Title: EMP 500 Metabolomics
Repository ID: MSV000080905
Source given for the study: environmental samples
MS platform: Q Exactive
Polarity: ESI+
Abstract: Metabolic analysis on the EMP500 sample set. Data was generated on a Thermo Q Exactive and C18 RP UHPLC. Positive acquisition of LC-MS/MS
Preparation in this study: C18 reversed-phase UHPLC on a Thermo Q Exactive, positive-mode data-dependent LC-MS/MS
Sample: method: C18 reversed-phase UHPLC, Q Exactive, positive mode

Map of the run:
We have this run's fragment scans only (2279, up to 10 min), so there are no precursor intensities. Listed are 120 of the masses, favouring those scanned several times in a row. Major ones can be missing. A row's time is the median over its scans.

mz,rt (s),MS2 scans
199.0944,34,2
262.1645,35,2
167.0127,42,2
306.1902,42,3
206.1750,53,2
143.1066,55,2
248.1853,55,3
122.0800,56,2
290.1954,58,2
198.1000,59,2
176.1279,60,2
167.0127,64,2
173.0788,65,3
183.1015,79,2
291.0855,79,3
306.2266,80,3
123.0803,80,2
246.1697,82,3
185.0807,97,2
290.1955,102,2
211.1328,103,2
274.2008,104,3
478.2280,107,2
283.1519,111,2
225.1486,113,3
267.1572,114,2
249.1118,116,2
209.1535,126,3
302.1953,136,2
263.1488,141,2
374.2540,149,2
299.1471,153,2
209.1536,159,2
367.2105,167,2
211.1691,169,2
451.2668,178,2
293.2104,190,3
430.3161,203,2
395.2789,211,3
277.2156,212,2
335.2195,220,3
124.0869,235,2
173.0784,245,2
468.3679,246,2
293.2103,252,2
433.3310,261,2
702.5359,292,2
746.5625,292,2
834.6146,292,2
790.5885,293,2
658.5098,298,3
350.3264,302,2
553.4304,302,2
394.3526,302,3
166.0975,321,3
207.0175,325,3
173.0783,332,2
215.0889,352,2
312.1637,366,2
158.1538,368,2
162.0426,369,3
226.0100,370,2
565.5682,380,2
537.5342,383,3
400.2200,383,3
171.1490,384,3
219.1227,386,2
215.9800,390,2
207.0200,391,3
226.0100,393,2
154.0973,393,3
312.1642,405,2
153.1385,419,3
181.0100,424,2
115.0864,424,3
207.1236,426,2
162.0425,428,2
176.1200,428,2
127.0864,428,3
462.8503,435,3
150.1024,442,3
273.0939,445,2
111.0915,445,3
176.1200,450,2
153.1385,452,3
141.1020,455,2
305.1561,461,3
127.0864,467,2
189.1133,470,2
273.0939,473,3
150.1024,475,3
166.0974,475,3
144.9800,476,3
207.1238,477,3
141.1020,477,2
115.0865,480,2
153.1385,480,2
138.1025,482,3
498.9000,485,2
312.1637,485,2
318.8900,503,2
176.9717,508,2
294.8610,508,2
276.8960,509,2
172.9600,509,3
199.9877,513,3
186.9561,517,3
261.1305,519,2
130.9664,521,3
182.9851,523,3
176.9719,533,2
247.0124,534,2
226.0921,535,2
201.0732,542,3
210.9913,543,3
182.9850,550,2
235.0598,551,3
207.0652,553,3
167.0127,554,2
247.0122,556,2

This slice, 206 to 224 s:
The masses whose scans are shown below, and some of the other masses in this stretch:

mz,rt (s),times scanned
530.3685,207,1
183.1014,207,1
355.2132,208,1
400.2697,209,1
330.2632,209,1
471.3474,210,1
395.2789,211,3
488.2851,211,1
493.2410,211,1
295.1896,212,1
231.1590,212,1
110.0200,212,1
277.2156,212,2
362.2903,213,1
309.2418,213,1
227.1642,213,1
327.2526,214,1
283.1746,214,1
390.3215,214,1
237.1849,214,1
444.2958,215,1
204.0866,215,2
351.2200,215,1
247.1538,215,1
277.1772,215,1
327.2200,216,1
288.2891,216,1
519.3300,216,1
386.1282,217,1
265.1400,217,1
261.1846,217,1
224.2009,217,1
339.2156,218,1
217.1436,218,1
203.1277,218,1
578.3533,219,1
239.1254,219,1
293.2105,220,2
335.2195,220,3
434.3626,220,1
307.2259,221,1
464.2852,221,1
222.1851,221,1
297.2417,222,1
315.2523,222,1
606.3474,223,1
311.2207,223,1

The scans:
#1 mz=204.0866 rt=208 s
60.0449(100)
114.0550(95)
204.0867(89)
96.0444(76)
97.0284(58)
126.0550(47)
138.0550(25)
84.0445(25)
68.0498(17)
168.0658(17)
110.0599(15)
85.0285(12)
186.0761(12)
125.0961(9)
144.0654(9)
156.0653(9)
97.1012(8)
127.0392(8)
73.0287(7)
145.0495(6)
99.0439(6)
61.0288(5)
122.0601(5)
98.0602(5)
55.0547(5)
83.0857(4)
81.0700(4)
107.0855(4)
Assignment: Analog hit: Glucosamine | NC1C(O)OC(CO)C(O)C1O | [M+H-H2O]+ | delta +42.0106 | +C2H2O. That gives C8H14NO5+. The link is tentative.
Peaks: 204.0867 = precursor | 186.0761 = C8H12NO4+ | 168.0658 = C8H10NO3+ | 156.0653 = C7H10NO3+ | 145.0495 = C6H9O4+ | 144.0654 = C6H10NO3+ | 138.0550 = C7H8NO2+ | 127.0392 = C6H7O3+ | 126.0550 = C6H8NO2+ | 122.0601 = C7H8NO+ | 114.0550 = C5H8NO2+ | 110.0599 = C6H8NO+ | 99.0439 = C5H7O2+ | 98.0602 = C5H8NO+ | 97.0284 = C5H5O2+ | 96.0444 = C5H6NO+ | 85.0285 = C4H5O2+ | 84.0445 = C4H6NO+ | 73.0287 = C3H5O2+ | 68.0498 = C4H6N+ | 61.0288 = C2H5O2+ | 60.0449 = C2H6NO+

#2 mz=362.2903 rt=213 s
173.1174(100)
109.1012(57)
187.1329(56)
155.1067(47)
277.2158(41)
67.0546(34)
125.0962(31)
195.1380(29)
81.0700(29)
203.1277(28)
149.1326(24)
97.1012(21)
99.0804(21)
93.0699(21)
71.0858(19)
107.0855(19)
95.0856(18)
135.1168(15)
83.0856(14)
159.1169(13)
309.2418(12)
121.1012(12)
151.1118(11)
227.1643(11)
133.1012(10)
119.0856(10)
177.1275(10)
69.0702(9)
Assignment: Ion C19H40NO5+, likely [M+NH4]+ of C19H36O5; structure open. (p = 0.99).
Peaks: 309.2418 = C19H33O3+ | 277.2158 = C18H29O2+ | 203.1277 = C10H19O4+ | 195.1380 = C12H19O2+ | 187.1329 = C10H19O3+ | 177.1275 = C12H17O+ | 173.1174 = C9H17O3+ | 159.1169 = C12H15+ | 155.1067 = C9H15O2+ | 151.1118 = C10H15O+ | 149.1326 = C11H17+ | 135.1168 = C10H15+ | 133.1012 = C10H13+ | 125.0962 = C8H13O+ | 121.1012 = C9H13+ | 119.0856 = C9H11+ | 109.1012 = C8H13+ | 107.0855 = C8H11+ | 99.0804 = C6H11O+ | 97.1012 = C7H13+ | 95.0856 = C7H11+ | 93.0699 = C7H9+ | 83.0856 = C6H11+ | 81.0700 = C6H9+ | 71.0858 = C5H11+ | 69.0702 = C5H9+ | 67.0546 = C5H7+

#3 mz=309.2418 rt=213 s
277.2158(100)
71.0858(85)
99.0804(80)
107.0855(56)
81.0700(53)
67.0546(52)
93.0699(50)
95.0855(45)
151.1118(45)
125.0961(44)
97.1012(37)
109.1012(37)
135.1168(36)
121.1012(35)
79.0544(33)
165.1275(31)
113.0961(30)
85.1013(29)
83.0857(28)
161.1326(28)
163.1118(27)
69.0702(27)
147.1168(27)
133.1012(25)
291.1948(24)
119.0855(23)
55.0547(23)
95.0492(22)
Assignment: Appears at about the same time as scan 2, and together they fit one molecule, C19H36O5, as [M+NH4]+ there and [M+H-2H2O]+ here. Going by this scan only: Tentatively the lipid FA 18:3;O methyl ester (C19H32O3, [M+H]+). (p = 0.62).
Peaks: 277.2158 = C18H29O2+ | 165.1275 = C11H17O+ | 163.1118 = C11H15O+ | 161.1326 = C12H17+ | 151.1118 = C10H15O+ | 147.1168 = C11H15+ | 135.1168 = C10H15+ | 133.1012 = C10H13+ | 125.0961 = C8H13O+ | 121.1012 = C9H13+ | 119.0855 = C9H11+ | 113.0961 = C7H13O+ | 109.1012 = C8H13+ | 107.0855 = C8H11+ | 99.0804 = C6H11O+ | 97.1012 = C7H13+ | 95.0855 = C7H11+ | 95.0492 = C6H7O+ | 93.0699 = C7H9+ | 85.1013 = C6H13+ | 83.0857 = C6H11+ | 81.0700 = C6H9+ | 79.0544 = C6H7+ | 71.0858 = C5H11+ | 69.0702 = C5H9+ | 67.0546 = C5H7+ | 55.0547 = C4H7+

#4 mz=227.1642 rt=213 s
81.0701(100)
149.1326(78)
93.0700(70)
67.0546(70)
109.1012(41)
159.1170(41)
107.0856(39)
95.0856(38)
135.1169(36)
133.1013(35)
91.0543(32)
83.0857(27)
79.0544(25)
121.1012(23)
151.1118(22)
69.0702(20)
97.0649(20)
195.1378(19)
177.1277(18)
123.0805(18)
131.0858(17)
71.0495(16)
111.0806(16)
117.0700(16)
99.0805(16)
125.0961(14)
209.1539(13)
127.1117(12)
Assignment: Ion C13H23O3+, likely [M+H]+ of C13H22O3; structure open. (p = 0.77). Likely class: Fatty Acyls.
Peaks: 209.1539 = C13H21O2+ | 195.1378 = C12H19O2+ | 177.1277 = C12H17O+ | 159.1170 = C12H15+ | 151.1118 = C10H15O+ | 149.1326 = C11H17+ | 135.1169 = C10H15+ | 133.1013 = C10H13+ | 131.0858 = C10H11+ | 127.1117 = C8H15O+ | 125.0961 = C8H13O+ | 123.0805 = C8H11O+ | 121.1012 = C9H13+ | 117.0700 = C9H9+ | 111.0806 = C7H11O+ | 109.1012 = C8H13+ | 107.0856 = C8H11+ | 99.0805 = C6H11O+ | 97.0649 = C6H9O+ | 95.0856 = C7H11+ | 93.0700 = C7H9+ | 91.0543 = C7H7+ | 83.0857 = C6H11+ | 81.0701 = C6H9+ | 79.0544 = C6H7+ | 71.0495 = C4H7O+ | 69.0702 = C5H9+ | 67.0546 = C5H7+

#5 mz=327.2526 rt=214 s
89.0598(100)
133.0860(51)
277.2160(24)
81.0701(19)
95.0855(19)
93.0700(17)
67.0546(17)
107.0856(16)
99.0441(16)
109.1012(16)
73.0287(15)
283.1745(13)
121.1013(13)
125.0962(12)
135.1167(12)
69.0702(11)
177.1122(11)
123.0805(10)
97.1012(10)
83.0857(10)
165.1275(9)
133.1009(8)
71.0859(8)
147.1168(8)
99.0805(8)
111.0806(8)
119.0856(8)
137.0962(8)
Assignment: Ion C19H35O4+, likely [M+H]+ of C19H34O4; structure open. (p = 0.92).
Peaks: 277.2160 = C18H29O2+ | 165.1275 = C11H17O+ | 147.1168 = C11H15+ | 137.0962 = C9H13O+ | 135.1167 = C10H15+ | 133.1009 = C10H13+ | 125.0962 = C8H13O+ | 123.0805 = C8H11O+ | 121.1013 = C9H13+ | 119.0856 = C9H11+ | 111.0806 = C7H11O+ | 109.1012 = C8H13+ | 107.0856 = C8H11+ | 99.0805 = C6H11O+ | 99.0441 = C5H7O2+ | 97.1012 = C7H13+ | 95.0855 = C7H11+ | 93.0700 = C7H9+ | 83.0857 = C6H11+ | 81.0701 = C6H9+ | 73.0287 = C3H5O2+ | 71.0859 = C5H11+ | 69.0702 = C5H9+ | 67.0546 = C5H7+

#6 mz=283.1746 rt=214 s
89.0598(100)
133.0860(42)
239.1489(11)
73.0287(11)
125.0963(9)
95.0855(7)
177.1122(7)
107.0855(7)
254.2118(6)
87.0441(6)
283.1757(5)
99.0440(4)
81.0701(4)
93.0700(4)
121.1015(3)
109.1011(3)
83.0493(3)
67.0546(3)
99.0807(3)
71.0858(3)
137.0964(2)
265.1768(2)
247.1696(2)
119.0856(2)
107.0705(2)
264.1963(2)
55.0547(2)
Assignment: [M+H]+ of C12H26O7. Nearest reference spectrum Hexaethylene glycol, OCCOCCOCCOCCOCCOCCO; the fit is partial, so an isomer is as likely.
Peaks: 283.1757 = precursor | 239.1489 = C10H23O6+ | 177.1122 = C8H17O4+ | 133.0860 = C6H13O3+ | 89.0598 = C4H9O2+ | 87.0441 = C4H7O2+

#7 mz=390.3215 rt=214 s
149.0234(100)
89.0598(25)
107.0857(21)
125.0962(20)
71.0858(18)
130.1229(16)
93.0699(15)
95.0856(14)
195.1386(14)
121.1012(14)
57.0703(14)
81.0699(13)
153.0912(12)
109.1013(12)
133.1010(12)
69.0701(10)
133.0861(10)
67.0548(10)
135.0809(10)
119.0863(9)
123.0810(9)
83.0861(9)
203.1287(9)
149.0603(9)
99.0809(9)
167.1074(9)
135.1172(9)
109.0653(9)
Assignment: Ion C21H44NO5+, likely [M+NH4]+ of C21H40O5; structure open. (p = 0.76).
Peaks: 203.1287 = C10H19O4+ | 195.1386 = C12H19O2+ | 167.1074 = C10H15O2+ | 153.0912 = C9H13O2+ | 149.0603 = C9H9O2+ | 135.1172 = C10H15+ | 135.0809 = C9H11O+ | 133.1010 = C10H13+ | 125.0962 = C8H13O+ | 123.0810 = C8H11O+ | 121.1012 = C9H13+ | 119.0863 = C9H11+ | 109.1013 = C8H13+ | 109.0653 = C7H9O+ | 107.0857 = C8H11+ | 99.0809 = C6H11O+ | 95.0856 = C7H11+ | 93.0699 = C7H9+ | 83.0861 = C6H11+ | 81.0699 = C6H9+ | 71.0858 = C5H11+ | 69.0701 = C5H9+ | 67.0548 = C5H7+ | 57.0703 = C4H9+

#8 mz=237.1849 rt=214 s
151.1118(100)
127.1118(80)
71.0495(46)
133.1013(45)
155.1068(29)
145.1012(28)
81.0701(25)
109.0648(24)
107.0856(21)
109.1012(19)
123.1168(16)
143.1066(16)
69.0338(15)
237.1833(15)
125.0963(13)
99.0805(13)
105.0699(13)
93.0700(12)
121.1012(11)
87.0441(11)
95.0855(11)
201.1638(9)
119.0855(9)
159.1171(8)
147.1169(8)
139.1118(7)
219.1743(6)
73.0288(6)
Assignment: The ion is C15H25O2+. (p = 1.00).
Peaks: 237.1833 = precursor | 219.1743 = C15H23O+ | 201.1638 = C15H21+ | 159.1171 = C12H15+ | 155.1068 = C9H15O2+ | 151.1118 = C10H15O+ | 147.1169 = C11H15+ | 143.1066 = C8H15O2+ | 139.1118 = C9H15O+ | 133.1013 = C10H13+ | 127.1118 = C8H15O+ | 125.0963 = C8H13O+ | 123.1168 = C9H15+ | 121.1012 = C9H13+ | 119.0855 = C9H11+ | 109.1012 = C8H13+ | 109.0648 = C7H9O+ | 107.0856 = C8H11+ | 105.0699 = C8H9+ | 99.0805 = C6H11O+ | 95.0855 = C7H11+ | 93.0700 = C7H9+ | 87.0441 = C4H7O2+ | 81.0701 = C6H9+ | 73.0288 = C3H5O2+ | 71.0495 = C4H7O+ | 69.0338 = C4H5O+

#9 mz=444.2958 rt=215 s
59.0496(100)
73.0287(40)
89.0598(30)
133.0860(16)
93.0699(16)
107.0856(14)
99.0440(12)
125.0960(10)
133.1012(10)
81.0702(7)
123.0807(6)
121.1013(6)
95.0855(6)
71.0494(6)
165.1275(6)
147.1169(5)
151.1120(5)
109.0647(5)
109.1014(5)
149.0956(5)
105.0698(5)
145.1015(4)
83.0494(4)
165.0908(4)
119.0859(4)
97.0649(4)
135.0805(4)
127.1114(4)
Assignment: Ion C23H42NO7+, likely [M+NH4]+ of C23H38O7; structure open. (p = 0.94).
Peaks: 165.1275 = C11H17O+ | 151.1120 = C10H15O+ | 149.0956 = C10H13O+ | 147.1169 = C11H15+ | 145.1015 = C11H13+ | 133.1012 = C10H13+ | 133.0860 = C6H13O3+ | 125.0960 = C8H13O+ | 123.0807 = C8H11O+ | 121.1013 = C9H13+ | 109.1014 = C8H13+ | 109.0647 = C7H9O+ | 107.0856 = C8H11+ | 105.0698 = C8H9+ | 99.0440 = C5H7O2+ | 95.0855 = C7H11+ | 93.0699 = C7H9+ | 89.0598 = C4H9O2+ | 83.0494 = C5H7O+ | 81.0702 = C6H9+ | 73.0287 = C3H5O2+ | 71.0494 = C4H7O+ | 59.0496 = C3H7O+

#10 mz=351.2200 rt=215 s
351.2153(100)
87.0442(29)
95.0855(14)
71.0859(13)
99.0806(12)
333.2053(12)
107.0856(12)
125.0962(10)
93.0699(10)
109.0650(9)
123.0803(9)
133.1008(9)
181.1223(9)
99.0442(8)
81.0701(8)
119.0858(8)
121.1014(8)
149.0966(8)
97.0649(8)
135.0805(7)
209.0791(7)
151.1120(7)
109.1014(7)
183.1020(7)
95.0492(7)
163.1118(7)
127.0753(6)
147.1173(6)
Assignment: Formula candidates: C17H35O5S+ 0.68. The first would be C17H34O5S as [M+H]+. If C17H35O5S+: fragment formulas: 183.1020 C10H15O3+, 181.1223 C11H17O2+, 163.1118 C11H15O+, 151.1120 C10H15O+, 149.0966 C10H13O+, 147.1173 C11H15+, 135.0805 C9H11O+, 133.1008 C10H13+, 127.0753 C7H11O2+, 125.0962 C8H13O+, 123.0803 C8H11O+, 121.1014 C9H13+, 119.0858 C9H11+, 109.1014 C8H13+, 109.0650 C7H9O+, 107.0856 C8H11+, 99.0806 C6H11O+, 99.0442 C5H7O2+, 97.0649 C6H9O+, 95.0855 C7H11+, 95.0492 C6H7O+, 93.0699 C7H9+, 87.0442 C4H7O2+, 81.0701 C6H9+, 71.0859 C5H11+.

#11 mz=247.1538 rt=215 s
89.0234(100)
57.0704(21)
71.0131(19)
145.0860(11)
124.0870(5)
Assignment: [M+H]+ of C12H22O5; best candidate, uncertain: dibutyl (s)-malate, CCCCOC(=O)CC(O)C(=O)OCCCC. (p = 0.67). Likely class: Hydroxy acids and derivatives.
Structure candidates for C12H22O5 [M+H]+, most likely first: dibutyl (s)-malate, CCCCOC(=O)CC(O)C(=O)OCCCC (67%) | none of these (33%)
Peaks: 145.0860 = C7H13O3+ | 89.0234 = C3H5O3+ | 71.0131 = C3H3O2+ | 57.0704 = C4H9+

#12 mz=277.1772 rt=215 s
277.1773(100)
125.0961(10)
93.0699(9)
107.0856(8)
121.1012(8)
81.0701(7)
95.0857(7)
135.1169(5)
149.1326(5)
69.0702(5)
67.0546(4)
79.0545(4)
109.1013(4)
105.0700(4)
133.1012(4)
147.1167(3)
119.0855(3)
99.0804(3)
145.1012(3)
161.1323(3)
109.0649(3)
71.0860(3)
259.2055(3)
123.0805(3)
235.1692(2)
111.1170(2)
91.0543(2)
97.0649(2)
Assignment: The ion is C15H26NaO3+. Another ion of the same compound would help confirm this. (p = 0.91).
Peaks: 277.1773 = precursor | 235.1692 = C15H23O2+ | 161.1323 = C12H17+ | 149.1326 = C11H17+ | 147.1167 = C11H15+ | 145.1012 = C11H13+ | 135.1169 = C10H15+ | 133.1012 = C10H13+ | 125.0961 = C8H13O+ | 123.0805 = C8H11O+ | 121.1012 = C9H13+ | 119.0855 = C9H11+ | 111.1170 = C8H15+ | 109.1013 = C8H13+ | 109.0649 = C7H9O+ | 107.0856 = C8H11+ | 105.0700 = C8H9+ | 99.0804 = C6H11O+ | 97.0649 = C6H9O+ | 95.0857 = C7H11+ | 93.0699 = C7H9+ | 91.0543 = C7H7+ | 81.0701 = C6H9+ | 79.0545 = C6H7+ | 71.0860 = C5H11+ | 69.0702 = C5H9+ | 67.0546 = C5H7+

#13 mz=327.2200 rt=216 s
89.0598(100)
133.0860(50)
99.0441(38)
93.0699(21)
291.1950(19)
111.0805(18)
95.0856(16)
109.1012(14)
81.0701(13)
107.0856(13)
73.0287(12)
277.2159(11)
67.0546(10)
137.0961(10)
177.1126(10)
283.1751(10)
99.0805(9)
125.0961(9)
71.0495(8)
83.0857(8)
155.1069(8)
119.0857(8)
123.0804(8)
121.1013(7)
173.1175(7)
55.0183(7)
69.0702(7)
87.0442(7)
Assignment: By mass alone: 121.1013 C9H13+, 119.0857 C9H11+, 109.1012 C8H13+, 107.0856 C8H11+, 95.0856 C7H11+, 93.0699 C7H9+, 89.0598 C4H9O2+, 87.0442 C4H7O2+, 83.0857 C6H11+, 81.0701 C6H9+, 73.0287 C3H5O2+, 71.0495 C4H7O+, 69.0702 C5H9+, 67.0546 C5H7+, 55.0183 C3H3O+. Often a marker: 89.0598 (polyethylene glycol unit); isomers are possible.

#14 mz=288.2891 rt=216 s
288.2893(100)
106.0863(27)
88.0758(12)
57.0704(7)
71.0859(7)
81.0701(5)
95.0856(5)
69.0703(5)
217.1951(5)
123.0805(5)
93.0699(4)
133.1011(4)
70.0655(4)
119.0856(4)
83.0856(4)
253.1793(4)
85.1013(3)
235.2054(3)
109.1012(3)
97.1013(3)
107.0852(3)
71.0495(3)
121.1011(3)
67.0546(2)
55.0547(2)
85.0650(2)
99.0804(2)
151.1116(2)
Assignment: Ion formula probably C17H38NO2+. (p = 0.86).
Peaks: 288.2893 = precursor | 121.1011 = C9H13+ | 109.1012 = C8H13+ | 107.0852 = C8H11+ | 106.0863 = C4H12NO2+ | 99.0804 = C6H11O+ | 97.1013 = C7H13+ | 95.0856 = C7H11+ | 93.0699 = C7H9+ | 88.0758 = C4H10NO+ | 85.1013 = C6H13+ | 85.0650 = C5H9O+ | 83.0856 = C6H11+ | 81.0701 = C6H9+ | 71.0859 = C5H11+ | 71.0495 = C4H7O+ | 70.0655 = C4H8N+ | 69.0703 = C5H9+ | 67.0546 = C5H7+ | 57.0704 = C4H9+ | 55.0547 = C4H7+

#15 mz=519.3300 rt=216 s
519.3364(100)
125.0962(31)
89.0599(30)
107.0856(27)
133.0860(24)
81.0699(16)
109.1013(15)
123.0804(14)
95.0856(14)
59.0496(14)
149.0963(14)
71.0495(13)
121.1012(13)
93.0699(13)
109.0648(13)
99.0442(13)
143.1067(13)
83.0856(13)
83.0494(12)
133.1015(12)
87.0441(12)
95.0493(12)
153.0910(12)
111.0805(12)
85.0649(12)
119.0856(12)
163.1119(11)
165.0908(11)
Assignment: Formula candidates: C30H47O7+ 0.70. The first would be C30H46O7 as [M+H]+. If C30H47O7+: assigned product ions: 165.0908 C10H13O2+, 163.1119 C11H15O+, 153.0910 C9H13O2+, 149.0963 C10H13O+, 143.1067 C8H15O2+, 133.1015 C10H13+, 125.0962 C8H13O+, 123.0804 C8H11O+, 121.1012 C9H13+, 119.0856 C9H11+, 111.0805 C7H11O+, 109.1013 C8H13+, 109.0648 C7H9O+, 107.0856 C8H11+, 99.0442 C5H7O2+, 95.0856 C7H11+, 95.0493 C6H7O+, 93.0699 C7H9+, 87.0441 C4H7O2+, 85.0649 C5H9O+, 83.0856 C6H11+, 83.0494 C5H7O+, 81.0699 C6H9+, 71.0495 C4H7O+, 59.0496 C3H7O+. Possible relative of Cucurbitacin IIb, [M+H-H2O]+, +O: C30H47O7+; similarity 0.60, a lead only.

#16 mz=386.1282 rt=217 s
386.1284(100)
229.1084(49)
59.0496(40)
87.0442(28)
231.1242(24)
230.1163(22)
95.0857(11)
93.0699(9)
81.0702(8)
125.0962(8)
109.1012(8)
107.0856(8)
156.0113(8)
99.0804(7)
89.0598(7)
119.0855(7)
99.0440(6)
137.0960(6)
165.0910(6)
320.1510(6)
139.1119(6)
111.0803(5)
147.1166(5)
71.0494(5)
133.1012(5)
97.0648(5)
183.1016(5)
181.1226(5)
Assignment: Ion C18H20N5O3S+, likely [M+H]+ of C18H19N5O3S; structure open. A better scan would help confirm this. (p = 0.88).
Structure candidates for C18H19N5O3S [M+H]+, most likely first: Nc1ccc(S(=O)(=O)Nc2nc3ccccc3nc2N2CCOCC2)cc1 (33%) | none of these (67%)
Peaks: 386.1284 = precursor | 320.1510 = C18H18N5O+ | 231.1242 = C12H15N4O+ | 229.1084 = C12H13N4O+ | 183.1016 = C10H15O3+ | 165.0910 = C10H13O2+ | 156.0113 = C6H6NO2S+ | 147.1166 = C11H15+ | 139.1119 = C9H15O+ | 137.0960 = C9H13O+ | 133.1012 = C10H13+ | 125.0962 = C8H13O+ | 119.0855 = C9H11+ | 111.0803 = C7H11O+ | 109.1012 = C8H13+ | 107.0856 = C8H11+ | 99.0804 = C6H11O+ | 99.0440 = C5H7O2+ | 97.0648 = C6H9O+ | 95.0857 = C7H11+ | 93.0699 = C7H9+ | 87.0442 = C4H7O2+ | 81.0702 = C6H9+ | 71.0494 = C4H7O+ | 59.0496 = C3H7O+

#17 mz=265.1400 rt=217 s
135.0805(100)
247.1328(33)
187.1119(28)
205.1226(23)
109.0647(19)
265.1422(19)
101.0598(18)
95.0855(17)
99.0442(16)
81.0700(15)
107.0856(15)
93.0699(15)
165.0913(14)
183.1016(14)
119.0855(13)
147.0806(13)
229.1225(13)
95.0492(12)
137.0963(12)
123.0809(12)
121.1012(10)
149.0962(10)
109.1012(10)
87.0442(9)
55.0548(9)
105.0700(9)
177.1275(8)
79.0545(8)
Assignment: By mass alone: 137.0963 C9H13O+, 123.0809 C8H11O+, 121.1012 C9H13+, 109.1012 C8H13+, 107.0856 C8H11+, 101.0598 C5H9O2+, 99.0442 C5H7O2+, 95.0855 C7H11+, 93.0699 C7H9+, 87.0442 C4H7O2+, 81.0700 C6H9+, 79.0545 C6H7+, 55.0548 C4H7+.

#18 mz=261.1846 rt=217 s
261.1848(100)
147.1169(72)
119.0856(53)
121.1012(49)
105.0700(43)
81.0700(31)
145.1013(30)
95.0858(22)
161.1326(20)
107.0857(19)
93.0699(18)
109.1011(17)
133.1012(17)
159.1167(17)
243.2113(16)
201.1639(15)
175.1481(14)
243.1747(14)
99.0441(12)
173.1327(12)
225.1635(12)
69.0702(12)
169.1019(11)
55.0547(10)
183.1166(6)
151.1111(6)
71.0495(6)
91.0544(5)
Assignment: The ion is C17H25O2+. (p = 1.00).
Peaks: 261.1848 = precursor | 243.1747 = C17H23O+ | 225.1635 = C17H21+ | 201.1639 = C15H21+ | 183.1166 = C14H15+ | 175.1481 = C13H19+ | 173.1327 = C13H17+ | 161.1326 = C12H17+ | 159.1167 = C12H15+ | 151.1111 = C10H15O+ | 147.1169 = C11H15+ | 145.1013 = C11H13+ | 133.1012 = C10H13+ | 121.1012 = C9H13+ | 119.0856 = C9H11+ | 109.1011 = C8H13+ | 107.0857 = C8H11+ | 105.0700 = C8H9+ | 99.0441 = C5H7O2+ | 95.0858 = C7H11+ | 93.0699 = C7H9+ | 91.0544 = C7H7+ | 81.0700 = C6H9+ | 71.0495 = C4H7O+ | 69.0702 = C5H9+ | 55.0547 = C4H7+

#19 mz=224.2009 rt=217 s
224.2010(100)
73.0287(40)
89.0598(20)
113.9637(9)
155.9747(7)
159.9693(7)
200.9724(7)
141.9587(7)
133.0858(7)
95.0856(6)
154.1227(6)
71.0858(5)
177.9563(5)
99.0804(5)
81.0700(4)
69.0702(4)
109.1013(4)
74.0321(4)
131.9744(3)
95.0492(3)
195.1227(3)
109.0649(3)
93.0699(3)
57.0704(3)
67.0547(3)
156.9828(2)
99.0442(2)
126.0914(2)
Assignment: Ion formula probably C14H26NO+.

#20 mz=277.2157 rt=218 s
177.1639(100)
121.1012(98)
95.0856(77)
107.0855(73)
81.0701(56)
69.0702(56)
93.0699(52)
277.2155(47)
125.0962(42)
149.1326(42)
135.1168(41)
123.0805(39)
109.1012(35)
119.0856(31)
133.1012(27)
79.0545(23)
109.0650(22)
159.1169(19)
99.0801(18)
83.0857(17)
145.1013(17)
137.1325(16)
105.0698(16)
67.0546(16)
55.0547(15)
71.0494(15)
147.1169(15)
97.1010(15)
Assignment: The ion is C18H29O2+. (p = 1.00).
Peaks: 277.2155 = precursor | 177.1639 = C13H21+ | 159.1169 = C12H15+ | 149.1326 = C11H17+ | 147.1169 = C11H15+ | 145.1013 = C11H13+ | 137.1325 = C10H17+ | 135.1168 = C10H15+ | 133.1012 = C10H13+ | 125.0962 = C8H13O+ | 123.0805 = C8H11O+ | 121.1012 = C9H13+ | 119.0856 = C9H11+ | 109.1012 = C8H13+ | 109.0650 = C7H9O+ | 107.0855 = C8H11+ | 105.0698 = C8H9+ | 99.0801 = C6H11O+ | 97.1010 = C7H13+ | 95.0856 = C7H11+ | 93.0699 = C7H9+ | 83.0857 = C6H11+ | 81.0701 = C6H9+ | 79.0545 = C6H7+ | 71.0494 = C4H7O+ | 69.0702 = C5H9+ | 67.0546 = C5H7+ | 55.0547 = C4H7+

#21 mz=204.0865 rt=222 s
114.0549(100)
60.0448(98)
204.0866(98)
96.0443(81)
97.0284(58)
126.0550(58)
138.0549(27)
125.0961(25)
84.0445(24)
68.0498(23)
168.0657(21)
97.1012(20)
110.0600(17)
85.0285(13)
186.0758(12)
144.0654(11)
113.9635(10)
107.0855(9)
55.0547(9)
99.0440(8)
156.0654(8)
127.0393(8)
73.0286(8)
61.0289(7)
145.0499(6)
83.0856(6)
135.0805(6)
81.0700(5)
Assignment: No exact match. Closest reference: Glucosamine, NC1C(O)OC(CO)C(O)C1O ([M+H-H2O]+ 162.0761), shifted by +42.0106 (+C2H2O). That gives C8H14NO5+. The formula is firmer than the structure.
Peaks: 204.0866 = precursor | 186.0758 = C8H12NO4+ | 168.0657 = C8H10NO3+ | 156.0654 = C7H10NO3+ | 145.0499 = C6H9O4+ | 144.0654 = C6H10NO3+ | 138.0549 = C7H8NO2+ | 127.0393 = C6H7O3+ | 126.0550 = C6H8NO2+ | 114.0549 = C5H8NO2+ | 110.0600 = C6H8NO+ | 99.0440 = C5H7O2+ | 97.0284 = C5H5O2+ | 96.0443 = C5H6NO+ | 85.0285 = C4H5O2+ | 84.0445 = C4H6NO+ | 73.0286 = C3H5O2+ | 68.0498 = C4H6N+ | 61.0289 = C2H5O2+ | 60.0448 = C2H6NO+

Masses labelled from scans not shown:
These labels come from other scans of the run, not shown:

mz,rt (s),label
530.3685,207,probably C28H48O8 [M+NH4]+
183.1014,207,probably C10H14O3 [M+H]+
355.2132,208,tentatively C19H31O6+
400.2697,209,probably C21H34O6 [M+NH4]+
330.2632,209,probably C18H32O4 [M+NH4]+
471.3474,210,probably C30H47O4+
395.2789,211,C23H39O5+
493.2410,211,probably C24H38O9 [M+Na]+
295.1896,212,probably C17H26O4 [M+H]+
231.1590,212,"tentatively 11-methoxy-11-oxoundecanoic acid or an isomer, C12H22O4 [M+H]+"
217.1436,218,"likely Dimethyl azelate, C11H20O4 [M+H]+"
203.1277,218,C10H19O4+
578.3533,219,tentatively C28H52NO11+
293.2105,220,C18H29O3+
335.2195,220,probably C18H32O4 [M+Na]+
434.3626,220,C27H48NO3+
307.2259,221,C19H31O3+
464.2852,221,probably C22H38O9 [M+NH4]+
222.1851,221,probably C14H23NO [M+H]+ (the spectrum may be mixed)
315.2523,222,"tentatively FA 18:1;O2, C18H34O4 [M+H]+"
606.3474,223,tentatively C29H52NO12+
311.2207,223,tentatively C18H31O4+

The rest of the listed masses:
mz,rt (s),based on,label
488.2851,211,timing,probably [M+NH4]+ of the molecule that gives 493.2410 (C24H38O9)
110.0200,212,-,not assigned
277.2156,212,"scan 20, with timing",probably [M+H-2H2O]+ of the molecule that gives 330.2632 (C18H32O4)
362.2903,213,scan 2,probably C19H36O5 [M+NH4]+
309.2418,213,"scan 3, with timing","tentatively FA 18:3;O methyl ester, C19H32O3 [M+H]+, though it may just be [M+H-H2O]+ of the molecule that gives 327.2526 (C19H34O4)"
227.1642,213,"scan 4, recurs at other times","probably C13H22O3 [M+H]+ (perhaps background, or a peak's tail)"
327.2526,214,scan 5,probably C19H34O4 [M+H]+
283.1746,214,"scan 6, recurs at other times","tentatively Hexaethylene glycol or an isomer, C12H26O7 [M+H]+, usually a lab contaminant (perhaps background, or a peak's tail)"
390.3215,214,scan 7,probably C21H40O5 [M+NH4]+
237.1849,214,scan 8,C15H25O2+
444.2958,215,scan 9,probably C23H38O7 [M+NH4]+
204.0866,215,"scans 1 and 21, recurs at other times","C8H14NO5+ (perhaps background, or a peak's tail)"
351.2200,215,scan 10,not assigned
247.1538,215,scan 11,"tentatively dibutyl (s)-malate, C12H22O5 [M+H]+, usually a lab contaminant"
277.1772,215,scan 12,probably C15H26NaO3+
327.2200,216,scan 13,not assigned
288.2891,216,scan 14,tentatively C17H38NO2+
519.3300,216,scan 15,not assigned
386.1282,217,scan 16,probably C18H19N5O3S [M+H]+
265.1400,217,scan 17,not assigned
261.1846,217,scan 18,C17H25O2+
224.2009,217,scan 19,tentatively C14H26NO+
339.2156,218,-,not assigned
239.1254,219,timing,probably [M+Na]+ of the molecule that gives 217.1436 (likely Dimethyl azelate)
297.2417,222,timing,probably [M+H-H2O]+ of the molecule that gives 315.2523 (tentatively FA 18:1;O2)

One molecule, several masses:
- At 209 s, 2 masses probably come from one molecule, C18H32O4: 330.2632 [M+NH4]+ and 277.2156 [M+H-2H2O]+.
- At 211 s, 2 masses probably come from one molecule, C24H38O9: 493.2410 [M+Na]+ and 488.2851 [M+NH4]+.
- At 218 s, 2 masses probably come from one molecule, likely Dimethyl azelate (C11H20O4): 217.1436 [M+H]+ and 239.1254 [M+Na]+.
- At 222 s, 2 masses probably come from one molecule, tentatively FA 18:1;O2 (C18H34O4): 315.2523 [M+H]+ and 297.2417 [M+H-H2O]+.